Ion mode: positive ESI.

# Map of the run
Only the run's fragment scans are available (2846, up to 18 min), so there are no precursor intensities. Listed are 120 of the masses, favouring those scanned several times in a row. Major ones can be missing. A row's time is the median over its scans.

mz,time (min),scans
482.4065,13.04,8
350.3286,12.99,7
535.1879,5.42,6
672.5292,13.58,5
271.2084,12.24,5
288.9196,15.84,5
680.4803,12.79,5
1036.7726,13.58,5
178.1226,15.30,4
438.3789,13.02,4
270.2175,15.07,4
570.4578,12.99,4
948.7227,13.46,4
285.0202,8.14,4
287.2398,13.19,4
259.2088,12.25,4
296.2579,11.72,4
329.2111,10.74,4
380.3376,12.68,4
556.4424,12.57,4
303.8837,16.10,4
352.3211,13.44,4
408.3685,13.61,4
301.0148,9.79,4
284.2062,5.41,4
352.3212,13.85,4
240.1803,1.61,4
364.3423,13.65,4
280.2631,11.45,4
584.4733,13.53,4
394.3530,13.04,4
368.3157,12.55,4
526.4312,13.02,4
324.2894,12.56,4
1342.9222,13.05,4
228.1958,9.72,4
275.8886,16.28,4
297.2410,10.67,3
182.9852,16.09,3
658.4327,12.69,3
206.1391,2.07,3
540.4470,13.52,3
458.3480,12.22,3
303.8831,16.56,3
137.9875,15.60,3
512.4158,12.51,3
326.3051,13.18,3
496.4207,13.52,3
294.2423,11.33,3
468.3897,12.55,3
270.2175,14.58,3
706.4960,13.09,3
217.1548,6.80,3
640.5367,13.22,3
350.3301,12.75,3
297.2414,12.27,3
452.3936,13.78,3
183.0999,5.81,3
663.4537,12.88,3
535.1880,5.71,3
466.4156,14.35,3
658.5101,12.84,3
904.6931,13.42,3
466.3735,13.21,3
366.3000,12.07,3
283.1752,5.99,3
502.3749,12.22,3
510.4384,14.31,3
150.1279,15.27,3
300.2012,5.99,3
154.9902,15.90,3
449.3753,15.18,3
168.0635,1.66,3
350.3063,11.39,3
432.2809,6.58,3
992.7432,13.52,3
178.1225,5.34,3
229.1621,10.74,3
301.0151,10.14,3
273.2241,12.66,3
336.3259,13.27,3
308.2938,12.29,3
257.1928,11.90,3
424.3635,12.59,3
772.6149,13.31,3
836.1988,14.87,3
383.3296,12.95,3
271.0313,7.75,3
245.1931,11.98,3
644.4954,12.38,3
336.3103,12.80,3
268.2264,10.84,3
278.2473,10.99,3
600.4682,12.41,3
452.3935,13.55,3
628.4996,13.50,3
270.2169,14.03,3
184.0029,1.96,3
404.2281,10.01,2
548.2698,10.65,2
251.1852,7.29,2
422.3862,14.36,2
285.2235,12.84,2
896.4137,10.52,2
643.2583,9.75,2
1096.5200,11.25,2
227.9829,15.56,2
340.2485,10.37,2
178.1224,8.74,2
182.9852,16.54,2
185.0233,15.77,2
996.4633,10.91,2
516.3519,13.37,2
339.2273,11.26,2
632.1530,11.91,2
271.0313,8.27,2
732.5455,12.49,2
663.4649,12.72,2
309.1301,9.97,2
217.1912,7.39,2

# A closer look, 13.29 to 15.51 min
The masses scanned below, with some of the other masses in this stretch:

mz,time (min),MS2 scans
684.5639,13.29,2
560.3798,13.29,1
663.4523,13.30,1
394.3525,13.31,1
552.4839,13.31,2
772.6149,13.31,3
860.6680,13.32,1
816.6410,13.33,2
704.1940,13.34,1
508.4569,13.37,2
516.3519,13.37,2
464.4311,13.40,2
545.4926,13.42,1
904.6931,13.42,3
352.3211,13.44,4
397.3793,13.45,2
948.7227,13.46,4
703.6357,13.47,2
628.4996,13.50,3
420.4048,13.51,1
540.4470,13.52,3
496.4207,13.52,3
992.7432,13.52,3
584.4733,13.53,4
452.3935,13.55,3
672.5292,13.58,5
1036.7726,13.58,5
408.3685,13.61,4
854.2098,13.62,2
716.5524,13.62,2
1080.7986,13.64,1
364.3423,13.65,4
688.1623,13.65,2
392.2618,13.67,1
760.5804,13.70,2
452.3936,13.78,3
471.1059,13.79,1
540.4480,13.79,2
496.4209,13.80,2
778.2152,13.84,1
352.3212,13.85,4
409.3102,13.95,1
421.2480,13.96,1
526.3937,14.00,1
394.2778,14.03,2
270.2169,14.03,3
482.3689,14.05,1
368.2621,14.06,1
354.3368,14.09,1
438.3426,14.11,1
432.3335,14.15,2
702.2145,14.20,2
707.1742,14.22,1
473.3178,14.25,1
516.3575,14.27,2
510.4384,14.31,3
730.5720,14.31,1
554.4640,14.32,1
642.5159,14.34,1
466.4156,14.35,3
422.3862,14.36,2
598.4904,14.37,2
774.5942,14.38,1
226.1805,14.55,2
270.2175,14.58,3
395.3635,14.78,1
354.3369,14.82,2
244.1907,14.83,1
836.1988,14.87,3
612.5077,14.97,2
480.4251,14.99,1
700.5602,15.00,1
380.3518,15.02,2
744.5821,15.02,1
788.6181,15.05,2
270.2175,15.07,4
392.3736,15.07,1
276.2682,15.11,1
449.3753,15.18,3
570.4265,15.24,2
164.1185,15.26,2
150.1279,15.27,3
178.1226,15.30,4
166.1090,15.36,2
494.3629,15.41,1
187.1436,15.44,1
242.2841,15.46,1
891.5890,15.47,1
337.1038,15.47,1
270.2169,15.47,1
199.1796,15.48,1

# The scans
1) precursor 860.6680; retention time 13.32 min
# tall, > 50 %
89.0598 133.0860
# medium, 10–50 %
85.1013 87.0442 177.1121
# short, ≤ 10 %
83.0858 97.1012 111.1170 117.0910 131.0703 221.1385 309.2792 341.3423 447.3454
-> [M+NH4]+ of C44H90O14; a weak lead is CCCCCCCCCCCCCCCCCCOCCOCCOCCOCCOCCOCCOCCOCCOCCOCCOCCOCCOCCO or something close to it.
Peak formulas, by exact mass: 447.3454 C28H47O4+ | 177.1121 C8H17O4+ | 133.0860 C6H13O3+ | 117.0910 C6H13O2+ | 111.1170 C8H15+ | 97.1012 C7H13+ | 89.0598 C4H9O2+ | 87.0442 C4H7O2+ | 85.1013 C6H13+ | 83.0858 C6H11+

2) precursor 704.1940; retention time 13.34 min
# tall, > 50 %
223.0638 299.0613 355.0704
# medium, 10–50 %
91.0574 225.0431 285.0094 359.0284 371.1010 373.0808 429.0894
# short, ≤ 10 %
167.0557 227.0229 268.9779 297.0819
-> Reads as siloxane background ion.

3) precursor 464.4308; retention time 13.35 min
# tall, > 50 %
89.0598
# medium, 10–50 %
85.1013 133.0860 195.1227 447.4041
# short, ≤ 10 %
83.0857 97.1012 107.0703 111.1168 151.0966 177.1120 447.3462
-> [M+NH4]+ of C26H54O5; a weak lead is 2-[2-[2-(2-octadecoxyethoxy)ethoxy]ethoxy]ethanol, CCCCCCCCCCCCCCCCCCOCCOCCOCCOCCO or something close to it.
Peak formulas, by exact mass: 447.4041 C26H55O5+ (NH3 lost) | 195.1227 C8H19O5+ | 151.0966 C6H15O4+ | 107.0703 C4H11O3+ | 85.1013 C6H13+

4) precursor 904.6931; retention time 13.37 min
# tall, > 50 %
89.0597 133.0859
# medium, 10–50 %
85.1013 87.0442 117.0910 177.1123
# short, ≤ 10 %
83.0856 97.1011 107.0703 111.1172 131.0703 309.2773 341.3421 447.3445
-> Likely formula C46H94O15 ([M+NH4]+, ion C46H98NO15+). Class: Organooxygen compounds.
Peak formulas, by exact mass: 309.2773 C20H37O2+ | 177.1123 C8H17O4+ | 133.0859 C6H13O3+ | 117.0910 C6H13O2+ | 111.1172 C8H15+ | 97.1011 C7H13+ | 89.0597 C4H9O2+ | 87.0442 C4H7O2+ | 85.1013 C6H13+
Chance of each structure for C46H94O15 [M+NH4]+: CCCCCCCCCCCCCCCCCCOCCOCCOCCOCCOCCOCCOCCOCCOCCOCCOCCOCCOCCOCCO 0.48 | something else 0.52

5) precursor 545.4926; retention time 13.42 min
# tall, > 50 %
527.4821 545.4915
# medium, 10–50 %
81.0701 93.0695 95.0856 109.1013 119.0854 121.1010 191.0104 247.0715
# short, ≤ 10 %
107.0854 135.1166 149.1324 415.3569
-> Tentatively the lipid FA 36:3;O2 (C36H66O4, [M+H-H2O]+).
Peak formulas, by exact mass: 545.4915 precursor | 527.4821 C36H63O2+ (H2O lost) | 415.3569 C28H47O2+ | 149.1324 C11H17+ | 135.1166 C10H15+ | 121.1010 C9H13+ | 119.0854 C9H11+ | 109.1013 C8H13+ | 107.0854 C8H11+ | 95.0856 C7H11+ | 93.0695 C7H9+ | 81.0701 C6H9+

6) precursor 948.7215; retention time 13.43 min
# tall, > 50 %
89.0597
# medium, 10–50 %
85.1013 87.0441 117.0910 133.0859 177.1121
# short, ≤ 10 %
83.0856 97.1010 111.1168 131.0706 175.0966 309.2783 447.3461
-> Likely formula C48H98O16 ([M+NH4]+, ion C48H102NO16+).
Peak formulas, by exact mass: 447.3461 C28H47O4+ | 309.2783 C20H37O2+ | 177.1121 C8H17O4+ | 133.0859 C6H13O3+ | 131.0706 C6H11O3+ | 117.0910 C6H13O2+ | 111.1168 C8H15+ | 97.1010 C7H13+ | 89.0597 C4H9O2+ | 87.0441 C4H7O2+ | 85.1013 C6H13+ | 83.0856 C6H11+
Chance of each structure for C48H98O16 [M+NH4]+: CCCCCCCCCCCCCCCCCCOCCOCCOCCOCCOCCOCCOCCOCCOCCOCCOCCOCCOCCOCCOCCO 0.48 | something else 0.52

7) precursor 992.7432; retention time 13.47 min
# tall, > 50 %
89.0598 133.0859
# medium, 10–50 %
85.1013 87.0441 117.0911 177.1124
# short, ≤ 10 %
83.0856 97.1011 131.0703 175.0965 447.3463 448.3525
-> [M+NH4]+ of C50H102O17; a weak lead is CCCCCCCCCCCCCCCCCCOCCOCCOCCOCCOCCOCCOCCOCCOCCOCCOCCOCCOCCOCCOCCOCCO or something close to it.
Peak formulas, by exact mass: 177.1124 C8H17O4+ | 175.0965 C8H15O4+ | 133.0859 C6H13O3+ | 131.0703 C6H11O3+ | 117.0911 C6H13O2+ | 97.1011 C7H13+ | 89.0598 C4H9O2+ | 87.0441 C4H7O2+ | 85.1013 C6H13+ | 83.0856 C6H11+

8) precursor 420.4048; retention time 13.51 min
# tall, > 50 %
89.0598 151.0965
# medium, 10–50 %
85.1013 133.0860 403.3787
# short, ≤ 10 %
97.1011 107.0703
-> [M+NH4]+ of C24H50O4; a weak lead is 2-[2-(2-octadecoxyethoxy)ethoxy]ethanol, CCCCCCCCCCCCCCCCCCOCCOCCOCCO or something close to it. Class: Organooxygen compounds.
Peak formulas, by exact mass: 403.3787 C24H51O4+ (NH3 lost) | 151.0965 C6H15O4+ | 107.0703 C4H11O3+ | 85.1013 C6H13+

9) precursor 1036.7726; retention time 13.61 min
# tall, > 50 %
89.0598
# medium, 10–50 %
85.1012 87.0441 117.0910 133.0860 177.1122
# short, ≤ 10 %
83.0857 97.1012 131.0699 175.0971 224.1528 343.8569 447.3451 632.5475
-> Likely formula C52H106O18 ([M+NH4]+, ion C52H110NO18+).
Peak formulas, by exact mass: 177.1122 C8H17O4+ | 133.0860 C6H13O3+ | 117.0910 C6H13O2+ | 97.1012 C7H13+ | 89.0598 C4H9O2+ | 87.0441 C4H7O2+ | 85.1012 C6H13+ | 83.0857 C6H11+
Chance of each structure for C52H106O18 [M+NH4]+: CCCCCCCCCCCCCCCCCCOCCOCCOCCOCCOCCOCCOCCOCCOCCOCCOCCOCCOCCOCCOCCOCCOCCO 0.48 | something else 0.52

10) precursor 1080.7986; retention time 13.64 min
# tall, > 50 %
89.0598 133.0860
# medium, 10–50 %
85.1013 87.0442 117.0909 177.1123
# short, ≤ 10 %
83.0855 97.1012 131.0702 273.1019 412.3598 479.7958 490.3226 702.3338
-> Likely formula C54H110O19 ([M+NH4]+, ion C54H114NO19+).
Peak formulas, by exact mass: 177.1123 C8H17O4+ | 133.0860 C6H13O3+ | 117.0909 C6H13O2+ | 89.0598 C4H9O2+ | 87.0442 C4H7O2+ | 85.1013 C6H13+
Chance of each structure for C54H110O19 [M+NH4]+: CCCCCCCCCCCCCCCCCCOCCOCCOCCOCCOCCOCCOCCOCCOCCOCCOCCOCCOCCOCCOCCOCCOCCOCCO 0.48 | something else 0.52

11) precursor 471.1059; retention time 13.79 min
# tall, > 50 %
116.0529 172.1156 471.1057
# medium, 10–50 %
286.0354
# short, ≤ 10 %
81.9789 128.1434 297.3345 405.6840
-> Reads as aluminium adduct ion (AlC17H25O12Na+).

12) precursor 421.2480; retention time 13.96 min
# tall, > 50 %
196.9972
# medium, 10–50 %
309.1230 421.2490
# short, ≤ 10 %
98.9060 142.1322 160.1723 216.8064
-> Tentative composition C22H39NaO4P+.
Peak formulas, by exact mass: 421.2490 precursor | 309.1230 C14H23NaO4P+ | 196.9972 C6H7NaO4P+
Chance of each structure for C22H39O4P [M+Na]+: bis(6-methylheptyl) phenyl phosphate, CC(C)CCCCCOP(=O)(OCCCCCC(C)C)Oc1ccccc1 0.42 | bis(2-ethylhexyl) phenyl phosphate, CCCCC(CC)COP(=O)(OCC(CC)CCCC)Oc1ccccc1 0.11 | phenyl bis(2,4,4-trimethylpentan-2-yl) phosphate, CC(C)(C)CC(C)(C)OP(=O)(Oc1ccccc1)OC(C)(C)CC(C)(C)C 0.05 | something else 0.42

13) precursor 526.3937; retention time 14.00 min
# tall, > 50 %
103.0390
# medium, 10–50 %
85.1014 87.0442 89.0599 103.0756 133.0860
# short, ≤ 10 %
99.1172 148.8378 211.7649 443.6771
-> Likely formula C26H52O9 ([M+NH4]+, ion C26H56NO9+).
Peak formulas, by exact mass: 133.0860 C6H13O3+ | 103.0756 C5H11O2+ | 103.0390 C4H7O3+ | 99.1172 C7H15+ | 89.0599 C4H9O2+ | 87.0442 C4H7O2+ | 85.1014 C6H13+
Chance of each structure for C26H52O9 [M+NH4]+: CCCCCCCCCCCCOCCOCCOCCOCCOCCOCCOCC(=O)O 0.24 | something else 0.76

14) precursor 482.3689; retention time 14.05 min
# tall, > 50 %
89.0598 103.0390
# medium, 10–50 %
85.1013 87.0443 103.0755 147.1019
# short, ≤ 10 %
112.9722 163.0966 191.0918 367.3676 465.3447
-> Likely formula C24H48O8 ([M+NH4]+, ion C24H52NO8+). Class: Carboxylic acids and derivatives.
Peak formulas, by exact mass: 191.0918 C8H15O5+ | 163.0966 C7H15O4+ | 147.1019 C7H15O3+ | 103.0755 C5H11O2+ | 103.0390 C4H7O3+ | 89.0598 C4H9O2+ | 87.0443 C4H7O2+ | 85.1013 C6H13+
Chance of each structure for C24H48O8 [M+NH4]+: 3,6,9,12,15,18-Hexaoxatriacontanoic acid, CCCCCCCCCCCCOCCOCCOCCOCCOCCOCC(=O)O 0.51 | something else 0.49

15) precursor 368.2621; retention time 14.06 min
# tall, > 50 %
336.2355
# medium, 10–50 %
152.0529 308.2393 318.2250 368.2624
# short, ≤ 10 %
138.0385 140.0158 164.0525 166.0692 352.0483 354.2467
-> Likely formula C21H37NO2S ([M+H]+, ion C21H38NO2S+). Class: Azoles.
Peak formulas, by exact mass: 368.2624 precursor | 354.2467 C20H36NO2S+ (CH2 lost) | 336.2355 C20H34NOS+ (CH4O lost) | 318.2250 C20H32NS+ | 308.2393 C19H34NS+ (C2H4O2 lost) | 152.0529 C8H10NS+
Chance of each structure for C21H37NO2S [M+H]+: CCCCCCCCCCCCCCCc1sc(C)nc1C(=O)OC (in silico) 0.15 | CCCCCCCCCCCCCCCCc1scnc1C(=O)OC (in silico) 0.06 | methyl 2-amino-5-pentadecylthiophene-3-carboxylate, CCCCCCCCCCCCCCCc1cc(C(=O)OC)c(N)s1 0.04 | something else 0.75

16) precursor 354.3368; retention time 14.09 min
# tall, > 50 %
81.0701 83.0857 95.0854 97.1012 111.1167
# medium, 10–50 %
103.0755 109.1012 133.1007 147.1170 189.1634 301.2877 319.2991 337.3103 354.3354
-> Ion formula C22H44NO2+; adduct and structure open.
Peak formulas, by exact mass: 354.3354 precursor | 337.3103 C22H41O2+ (NH3 lost) | 319.2991 C22H39O+ (H2O + NH3 lost) | 301.2877 C22H37+ (2 H2O + NH3 lost) | 189.1634 C14H21+ | 147.1170 C11H15+ | 133.1007 C10H13+ | 111.1167 C8H15+ | 109.1012 C8H13+ | 103.0755 C5H11O2+ | 97.1012 C7H13+ | 95.0854 C7H11+ | 83.0857 C6H11+ | 81.0701 C6H9+

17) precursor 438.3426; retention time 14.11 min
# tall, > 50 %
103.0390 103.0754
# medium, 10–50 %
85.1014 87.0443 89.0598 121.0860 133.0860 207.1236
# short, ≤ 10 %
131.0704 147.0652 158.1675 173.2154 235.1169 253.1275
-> Likely formula C22H44O7 ([M+NH4]+, ion C22H48NO7+).
Peak formulas, by exact mass: 253.1275 C10H21O7+ | 235.1169 C10H19O6+ | 207.1236 C9H19O5+ | 147.0652 C6H11O4+ | 133.0860 C6H13O3+ | 131.0704 C6H11O3+ | 121.0860 C5H13O3+ | 103.0754 C5H11O2+ | 103.0390 C4H7O3+ | 89.0598 C4H9O2+ | 87.0443 C4H7O2+ | 85.1014 C6H13+
Chance of each structure for C22H44O7 [M+NH4]+: 3,6,9,12,15-Pentaoxaheptacosanoicacid, CCCCCCCCCCCCOCCOCCOCCOCCOCC(=O)O 0.49 | something else 0.51

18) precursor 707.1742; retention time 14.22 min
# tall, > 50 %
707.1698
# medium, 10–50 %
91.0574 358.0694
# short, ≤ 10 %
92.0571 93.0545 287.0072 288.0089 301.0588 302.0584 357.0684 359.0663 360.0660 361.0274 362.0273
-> Fragments with one fitting formula: 93.0545 C3H9O3+.

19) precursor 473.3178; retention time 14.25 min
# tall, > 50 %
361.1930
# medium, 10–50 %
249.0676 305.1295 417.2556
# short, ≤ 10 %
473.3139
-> Likely formula C29H45O3P ([M+H]+, ion C29H46O3P+). Class: Benzene and substituted derivatives.
Peak formulas, by exact mass: 473.3139 precursor | 417.2556 C25H38O3P+ (C4H8 lost) | 361.1930 C21H30O3P+ | 305.1295 C17H22O3P+ | 249.0676 C13H14O3P+
Chance of each structure for C29H45O3P [M+H]+: CC(C)(C)c1ccc(OP(C)(=O)Oc2ccc(C(C)(C)C)cc2C(C)(C)C)c(C(C)(C)C)c1 0.25 | bis(2,4-ditert-butylphenyl) methyl phosphite, COP(Oc1ccc(C(C)(C)C)cc1C(C)(C)C)Oc1ccc(C(C)(C)C)cc1C(C)(C)C 0.14 | Cc1cc(C(C)(C)C)c(OP(O)Oc2ccc(C(C)(C)C)cc2C(C)(C)C)c(C(C)(C)C)c1 0.11 | something else 0.50

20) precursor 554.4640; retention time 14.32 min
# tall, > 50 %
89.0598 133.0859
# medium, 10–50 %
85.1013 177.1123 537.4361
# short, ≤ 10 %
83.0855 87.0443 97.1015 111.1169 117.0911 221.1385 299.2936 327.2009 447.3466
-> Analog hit: Polidocanol | CCCCCCCCCCCCOCCOCCOCCOCCOCCOCCOCCOCCOCCO | [M+NH4]+ | delta -46.0055 | -CH2O2. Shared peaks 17, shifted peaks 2. Formula C29H60O8, [M+NH4]+. Treat the relationship as a lead only.
Peak formulas, by exact mass: 537.4361 C29H61O8+ (NH3 lost) | 327.2009 C14H31O8+ | 117.0911 C6H13O2+ | 111.1169 C8H15+ | 97.1015 C7H13+ | 87.0443 C4H7O2+ | 85.1013 C6H13+ | 83.0855 C6H11+

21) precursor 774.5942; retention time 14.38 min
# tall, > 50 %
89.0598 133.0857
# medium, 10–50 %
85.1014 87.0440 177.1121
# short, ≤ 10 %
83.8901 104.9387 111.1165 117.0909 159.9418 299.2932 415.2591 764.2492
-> Likely formula C39H80O13 ([M+NH4]+, ion C39H84NO13+). Class: Organooxygen compounds.
Peak formulas, by exact mass: 299.2932 C19H39O2+ | 177.1121 C8H17O4+ | 133.0857 C6H13O3+ | 117.0909 C6H13O2+ | 89.0598 C4H9O2+ | 87.0440 C4H7O2+ | 85.1014 C6H13+
Chance of each structure for C39H80O13 [M+NH4]+: CCCCCCCCCCCCCCCOCCOCCOCCOCCOCCOCCOCCOCCOCCOCCOCCOCCO 0.49 | something else 0.51

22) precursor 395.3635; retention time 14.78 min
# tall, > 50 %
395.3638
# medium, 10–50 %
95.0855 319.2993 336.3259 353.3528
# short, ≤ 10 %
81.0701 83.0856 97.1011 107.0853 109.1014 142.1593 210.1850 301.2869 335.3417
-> Ion formula C24H47N2O2+; adduct and structure open.
Peak formulas, by exact mass: 395.3638 precursor | 353.3528 C22H45N2O+ (C2H2O lost) | 336.3259 C22H42NO+ (C2H5NO lost) | 335.3417 C22H43N2+ (C2H4O2 lost) | 319.2993 C22H39O+ (C2H8N2O lost) | 210.1850 C13H24NO+ | 142.1593 C9H20N+ | 109.1014 C8H13+ | 107.0853 C8H11+ | 97.1011 C7H13+ | 95.0855 C7H11+ | 83.0856 C6H11+ | 81.0701 C6H9+

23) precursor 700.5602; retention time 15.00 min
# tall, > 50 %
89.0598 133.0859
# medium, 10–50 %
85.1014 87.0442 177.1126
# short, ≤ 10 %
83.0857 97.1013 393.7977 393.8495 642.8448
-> Likely formula C36H74O11 ([M+NH4]+, ion C36H78NO11+). Class: Organooxygen compounds.
Peak formulas, by exact mass: 177.1126 C8H17O4+ | 133.0859 C6H13O3+ | 97.1013 C7H13+ | 89.0598 C4H9O2+ | 87.0442 C4H7O2+ | 85.1014 C6H13+ | 83.0857 C6H11+
Chance of each structure for C36H74O11 [M+NH4]+: CCCCCCCCCCCCCCCCOCCOCCOCCOCCOCCOCCOCCOCCOCCOCCO 0.50 | something else 0.50

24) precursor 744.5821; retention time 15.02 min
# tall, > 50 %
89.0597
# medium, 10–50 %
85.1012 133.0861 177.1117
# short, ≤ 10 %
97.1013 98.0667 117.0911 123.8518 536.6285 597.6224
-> [M+NH4]+ of C38H78O12; a weak lead is CCCCCCCCCCCCCCCCOCCOCCOCCOCCOCCOCCOCCOCCOCCOCCOCCO or something close to it. Class: Organooxygen compounds.
Peak formulas, by exact mass: 177.1117 C8H17O4+ | 133.0861 C6H13O3+ | 117.0911 C6H13O2+ | 97.1013 C7H13+ | 89.0597 C4H9O2+ | 85.1012 C6H13+

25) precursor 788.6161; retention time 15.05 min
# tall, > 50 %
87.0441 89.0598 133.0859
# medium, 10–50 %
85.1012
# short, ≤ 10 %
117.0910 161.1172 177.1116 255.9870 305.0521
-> Fragments with one fitting formula: 161.1172 C8H17O3+, 133.0859 C6H13O3+, 117.0910 C6H13O2+, 89.0598 C4H9O2+, 87.0441 C4H7O2+, 85.1012 C6H13+.

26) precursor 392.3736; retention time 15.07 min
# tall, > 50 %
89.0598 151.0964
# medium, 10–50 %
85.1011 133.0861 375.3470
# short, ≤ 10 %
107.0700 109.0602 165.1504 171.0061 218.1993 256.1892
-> Likely 2-[2-(2-hexadecoxyethoxy)ethoxy]ethanol, CCCCCCCCCCCCCCCCOCCOCCOCCO or a close isomer (C22H46O4, [M+NH4]+).
Peak formulas, by exact mass: 375.3470 C22H47O4+ (NH3 lost) | 151.0964 C6H15O4+ | 107.0700 C4H11O3+ | 85.1011 C6H13+

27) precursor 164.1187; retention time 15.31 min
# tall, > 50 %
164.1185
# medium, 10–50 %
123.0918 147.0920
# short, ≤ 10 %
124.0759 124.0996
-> Ion formula C9H14N3+; adduct and structure open.
Peak formulas, by exact mass: 164.1185 precursor | 147.0920 C9H11N2+ (NH3 lost) | 123.0918 C7H11N2+ (C2H3N lost)

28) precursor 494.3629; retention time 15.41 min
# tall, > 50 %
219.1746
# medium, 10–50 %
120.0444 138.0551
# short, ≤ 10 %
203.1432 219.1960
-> Tentative composition C32H48NO3+.
Peak formulas, by exact mass: 219.1746 C15H23O+ | 138.0551 C7H8NO2+ | 120.0444 C7H6NO+

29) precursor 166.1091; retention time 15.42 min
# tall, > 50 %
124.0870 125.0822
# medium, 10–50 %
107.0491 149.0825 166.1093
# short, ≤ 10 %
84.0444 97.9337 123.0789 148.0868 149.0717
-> Ion formula C7H12N5+; adduct and structure open.
Peak formulas, by exact mass: 166.1093 precursor | 149.0825 C7H9N4+ (NH3 lost) | 125.0822 C5H9N4+ (C2H3N lost) | 124.0870 C6H10N3+ (CH2N2 lost)

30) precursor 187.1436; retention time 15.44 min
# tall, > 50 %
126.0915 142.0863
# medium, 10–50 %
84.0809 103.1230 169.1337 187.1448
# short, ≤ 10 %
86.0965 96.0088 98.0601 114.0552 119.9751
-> Ion formula C9H19N2O2+; adduct and structure open.
Peak formulas, by exact mass: 187.1448 precursor | 169.1337 C9H17N2O+ (H2O lost) | 142.0863 C7H12NO2+ (C2H7N lost) | 126.0915 C7H12NO+ (C2H7NO lost) | 103.1230 C5H15N2+ (C4H4O2 lost) | 86.0965 C5H12N+ | 84.0809 C5H10N+

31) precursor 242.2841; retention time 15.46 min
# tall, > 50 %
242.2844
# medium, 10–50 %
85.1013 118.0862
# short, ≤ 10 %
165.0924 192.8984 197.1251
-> Ion formula C16H36N+; adduct and structure open.

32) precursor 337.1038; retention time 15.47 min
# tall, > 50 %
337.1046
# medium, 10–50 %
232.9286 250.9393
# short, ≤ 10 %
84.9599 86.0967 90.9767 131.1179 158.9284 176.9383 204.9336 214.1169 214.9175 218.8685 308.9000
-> Fragments with one fitting formula: 131.1179 C6H15N2O+, 86.0967 C5H12N+.

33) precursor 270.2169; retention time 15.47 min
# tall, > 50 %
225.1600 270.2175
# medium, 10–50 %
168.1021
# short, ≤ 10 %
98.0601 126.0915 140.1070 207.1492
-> Likely formula C14H27N3O2 ([M+H]+, ion C14H28N3O2+).
Peak formulas, by exact mass: 270.2175 precursor | 225.1600 C12H21N2O2+ (C2H7N lost) | 207.1492 C12H19N2O+ | 168.1021 C9H14NO2+

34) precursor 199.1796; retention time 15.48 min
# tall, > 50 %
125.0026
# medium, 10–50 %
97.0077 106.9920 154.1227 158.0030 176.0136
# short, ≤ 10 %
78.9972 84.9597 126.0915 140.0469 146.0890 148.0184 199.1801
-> Tentative composition C11H23N2O+. This spectrum alone may not be enough to confirm it. Some main peaks are unassigned, so the spectrum may be mixed.

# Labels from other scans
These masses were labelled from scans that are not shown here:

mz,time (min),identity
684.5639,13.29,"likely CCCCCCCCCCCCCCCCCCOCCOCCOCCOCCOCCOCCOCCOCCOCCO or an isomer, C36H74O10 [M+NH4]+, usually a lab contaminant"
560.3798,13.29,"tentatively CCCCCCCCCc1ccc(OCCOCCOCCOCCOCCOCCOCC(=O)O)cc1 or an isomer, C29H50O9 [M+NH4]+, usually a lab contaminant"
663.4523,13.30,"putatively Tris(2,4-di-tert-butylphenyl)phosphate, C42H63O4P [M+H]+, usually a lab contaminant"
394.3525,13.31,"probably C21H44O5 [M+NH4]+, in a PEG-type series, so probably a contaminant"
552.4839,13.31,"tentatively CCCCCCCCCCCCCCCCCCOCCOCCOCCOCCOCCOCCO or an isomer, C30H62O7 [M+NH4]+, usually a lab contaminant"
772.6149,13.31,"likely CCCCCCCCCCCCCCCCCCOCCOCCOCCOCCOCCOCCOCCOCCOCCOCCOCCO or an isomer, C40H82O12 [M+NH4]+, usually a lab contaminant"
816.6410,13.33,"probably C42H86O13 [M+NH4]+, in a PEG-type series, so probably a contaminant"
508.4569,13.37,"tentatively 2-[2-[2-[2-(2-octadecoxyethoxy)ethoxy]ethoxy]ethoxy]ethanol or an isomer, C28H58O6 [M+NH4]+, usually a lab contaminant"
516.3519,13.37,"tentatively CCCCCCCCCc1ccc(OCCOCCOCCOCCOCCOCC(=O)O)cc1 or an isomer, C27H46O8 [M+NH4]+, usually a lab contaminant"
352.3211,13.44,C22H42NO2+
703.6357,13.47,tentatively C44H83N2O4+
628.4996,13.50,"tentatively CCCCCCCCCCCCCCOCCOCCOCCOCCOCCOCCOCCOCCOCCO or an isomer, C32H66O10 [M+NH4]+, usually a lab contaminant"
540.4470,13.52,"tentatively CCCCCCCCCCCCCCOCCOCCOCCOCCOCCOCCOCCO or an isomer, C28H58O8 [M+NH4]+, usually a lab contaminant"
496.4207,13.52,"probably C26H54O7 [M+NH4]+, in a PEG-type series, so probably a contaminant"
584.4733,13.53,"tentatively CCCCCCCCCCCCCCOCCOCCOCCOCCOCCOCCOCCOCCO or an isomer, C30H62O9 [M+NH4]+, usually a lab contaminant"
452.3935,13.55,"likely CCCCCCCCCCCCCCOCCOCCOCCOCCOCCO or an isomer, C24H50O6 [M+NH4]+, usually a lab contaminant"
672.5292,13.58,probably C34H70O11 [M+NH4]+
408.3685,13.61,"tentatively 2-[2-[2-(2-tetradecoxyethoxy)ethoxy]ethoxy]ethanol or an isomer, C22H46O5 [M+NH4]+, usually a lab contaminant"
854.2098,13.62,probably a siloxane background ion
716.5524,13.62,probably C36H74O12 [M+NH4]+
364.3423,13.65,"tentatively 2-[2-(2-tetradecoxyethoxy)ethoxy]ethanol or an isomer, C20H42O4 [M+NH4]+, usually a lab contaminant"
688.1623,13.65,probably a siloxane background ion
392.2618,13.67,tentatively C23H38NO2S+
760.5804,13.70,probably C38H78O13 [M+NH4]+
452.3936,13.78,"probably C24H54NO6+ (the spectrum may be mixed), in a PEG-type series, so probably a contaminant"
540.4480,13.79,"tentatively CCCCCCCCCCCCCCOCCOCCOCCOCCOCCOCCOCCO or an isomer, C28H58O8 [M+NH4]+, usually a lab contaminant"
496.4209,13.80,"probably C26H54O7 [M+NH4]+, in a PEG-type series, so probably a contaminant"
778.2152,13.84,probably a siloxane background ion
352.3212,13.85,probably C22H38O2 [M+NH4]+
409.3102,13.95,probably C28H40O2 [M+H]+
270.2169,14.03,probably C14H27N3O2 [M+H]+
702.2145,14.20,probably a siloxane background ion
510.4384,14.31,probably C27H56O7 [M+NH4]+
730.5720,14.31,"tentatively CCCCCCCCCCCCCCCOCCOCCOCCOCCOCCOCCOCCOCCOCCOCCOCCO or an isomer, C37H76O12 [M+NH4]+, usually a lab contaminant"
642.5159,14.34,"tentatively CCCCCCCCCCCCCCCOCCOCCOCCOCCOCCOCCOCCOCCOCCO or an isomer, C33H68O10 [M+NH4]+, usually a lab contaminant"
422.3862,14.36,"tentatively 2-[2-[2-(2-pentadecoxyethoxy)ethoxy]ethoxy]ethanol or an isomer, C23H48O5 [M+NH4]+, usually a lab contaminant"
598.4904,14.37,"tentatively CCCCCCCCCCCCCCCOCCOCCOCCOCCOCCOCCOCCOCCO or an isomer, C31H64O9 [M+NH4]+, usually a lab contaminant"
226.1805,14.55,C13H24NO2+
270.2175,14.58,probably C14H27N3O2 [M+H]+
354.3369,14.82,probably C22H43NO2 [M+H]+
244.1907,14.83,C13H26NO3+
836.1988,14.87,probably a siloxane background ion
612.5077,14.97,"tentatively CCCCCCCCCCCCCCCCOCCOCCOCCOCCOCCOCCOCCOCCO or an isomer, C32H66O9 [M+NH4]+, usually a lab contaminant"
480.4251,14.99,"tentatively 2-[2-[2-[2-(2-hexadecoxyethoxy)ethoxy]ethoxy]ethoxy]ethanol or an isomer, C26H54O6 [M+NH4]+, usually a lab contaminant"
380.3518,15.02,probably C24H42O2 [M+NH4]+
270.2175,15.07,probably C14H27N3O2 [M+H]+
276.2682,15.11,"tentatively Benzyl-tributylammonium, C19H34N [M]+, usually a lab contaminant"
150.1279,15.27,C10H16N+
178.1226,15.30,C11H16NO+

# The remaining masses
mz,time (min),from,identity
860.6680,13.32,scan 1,"tentatively CCCCCCCCCCCCCCCCCCOCCOCCOCCOCCOCCOCCOCCOCCOCCOCCOCCOCCOCCO or an isomer, C44H90O14 [M+NH4]+, usually a lab contaminant"
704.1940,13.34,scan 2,probably a siloxane background ion
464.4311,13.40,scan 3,"tentatively 2-[2-[2-(2-octadecoxyethoxy)ethoxy]ethoxy]ethanol or an isomer, C26H54O5 [M+NH4]+, usually a lab contaminant"
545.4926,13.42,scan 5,"tentatively FA 36:3;O2, C36H66O4 [M+H-H2O]+"
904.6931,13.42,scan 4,"probably C46H94O15 [M+NH4]+, in a PEG-type series, so probably a contaminant"
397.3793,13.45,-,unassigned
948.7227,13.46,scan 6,"probably C48H98O16 [M+NH4]+, in a PEG-type series, so probably a contaminant"
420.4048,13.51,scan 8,"tentatively 2-[2-(2-octadecoxyethoxy)ethoxy]ethanol or an isomer, C24H50O4 [M+NH4]+, usually a lab contaminant"
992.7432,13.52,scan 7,"tentatively CCCCCCCCCCCCCCCCCCOCCOCCOCCOCCOCCOCCOCCOCCOCCOCCOCCOCCOCCOCCOCCOCCO or an isomer, C50H102O17 [M+NH4]+, usually a lab contaminant"
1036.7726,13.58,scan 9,probably C52H106O18 [M+NH4]+
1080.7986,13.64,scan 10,probably C54H110O19 [M+NH4]+
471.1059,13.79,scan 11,probably an aluminium adduct ion
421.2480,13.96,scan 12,tentatively C22H39NaO4P+
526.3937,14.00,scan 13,probably C26H52O9 [M+NH4]+
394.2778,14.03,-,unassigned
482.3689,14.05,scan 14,probably C24H48O8 [M+NH4]+
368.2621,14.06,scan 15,probably C21H37NO2S [M+H]+
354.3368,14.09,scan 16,C22H44NO2+
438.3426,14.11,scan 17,probably C22H44O7 [M+NH4]+
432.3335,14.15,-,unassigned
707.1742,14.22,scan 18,unassigned
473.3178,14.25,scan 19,probably C29H45O3P [M+H]+
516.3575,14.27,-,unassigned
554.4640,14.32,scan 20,probably C29H60O8 [M+NH4]+
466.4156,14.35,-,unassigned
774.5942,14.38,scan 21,probably C39H80O13 [M+NH4]+
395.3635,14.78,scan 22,C24H47N2O2+
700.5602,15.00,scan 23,"probably C36H74O11 [M+NH4]+, in a PEG-type series, so probably a contaminant"
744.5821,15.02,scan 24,"tentatively CCCCCCCCCCCCCCCCOCCOCCOCCOCCOCCOCCOCCOCCOCCOCCOCCO or an isomer, C38H78O12 [M+NH4]+, usually a lab contaminant"
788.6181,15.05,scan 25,unassigned
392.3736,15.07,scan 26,"likely 2-[2-(2-hexadecoxyethoxy)ethoxy]ethanol or an isomer, C22H46O4 [M+NH4]+, usually a lab contaminant"
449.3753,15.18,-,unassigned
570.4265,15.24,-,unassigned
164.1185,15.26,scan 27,C9H14N3+
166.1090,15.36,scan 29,C7H12N5+
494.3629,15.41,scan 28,tentatively C32H48NO3+
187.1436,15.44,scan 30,C9H19N2O2+
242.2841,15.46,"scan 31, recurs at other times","probably C16H36N+ (perhaps background, or a peak's tail)"
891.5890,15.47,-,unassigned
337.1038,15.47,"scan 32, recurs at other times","unassigned (perhaps background, or a peak's tail)"
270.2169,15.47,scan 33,probably C14H27N3O2 [M+H]+
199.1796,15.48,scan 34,tentatively C11H23N2O+ (the spectrum may be mixed)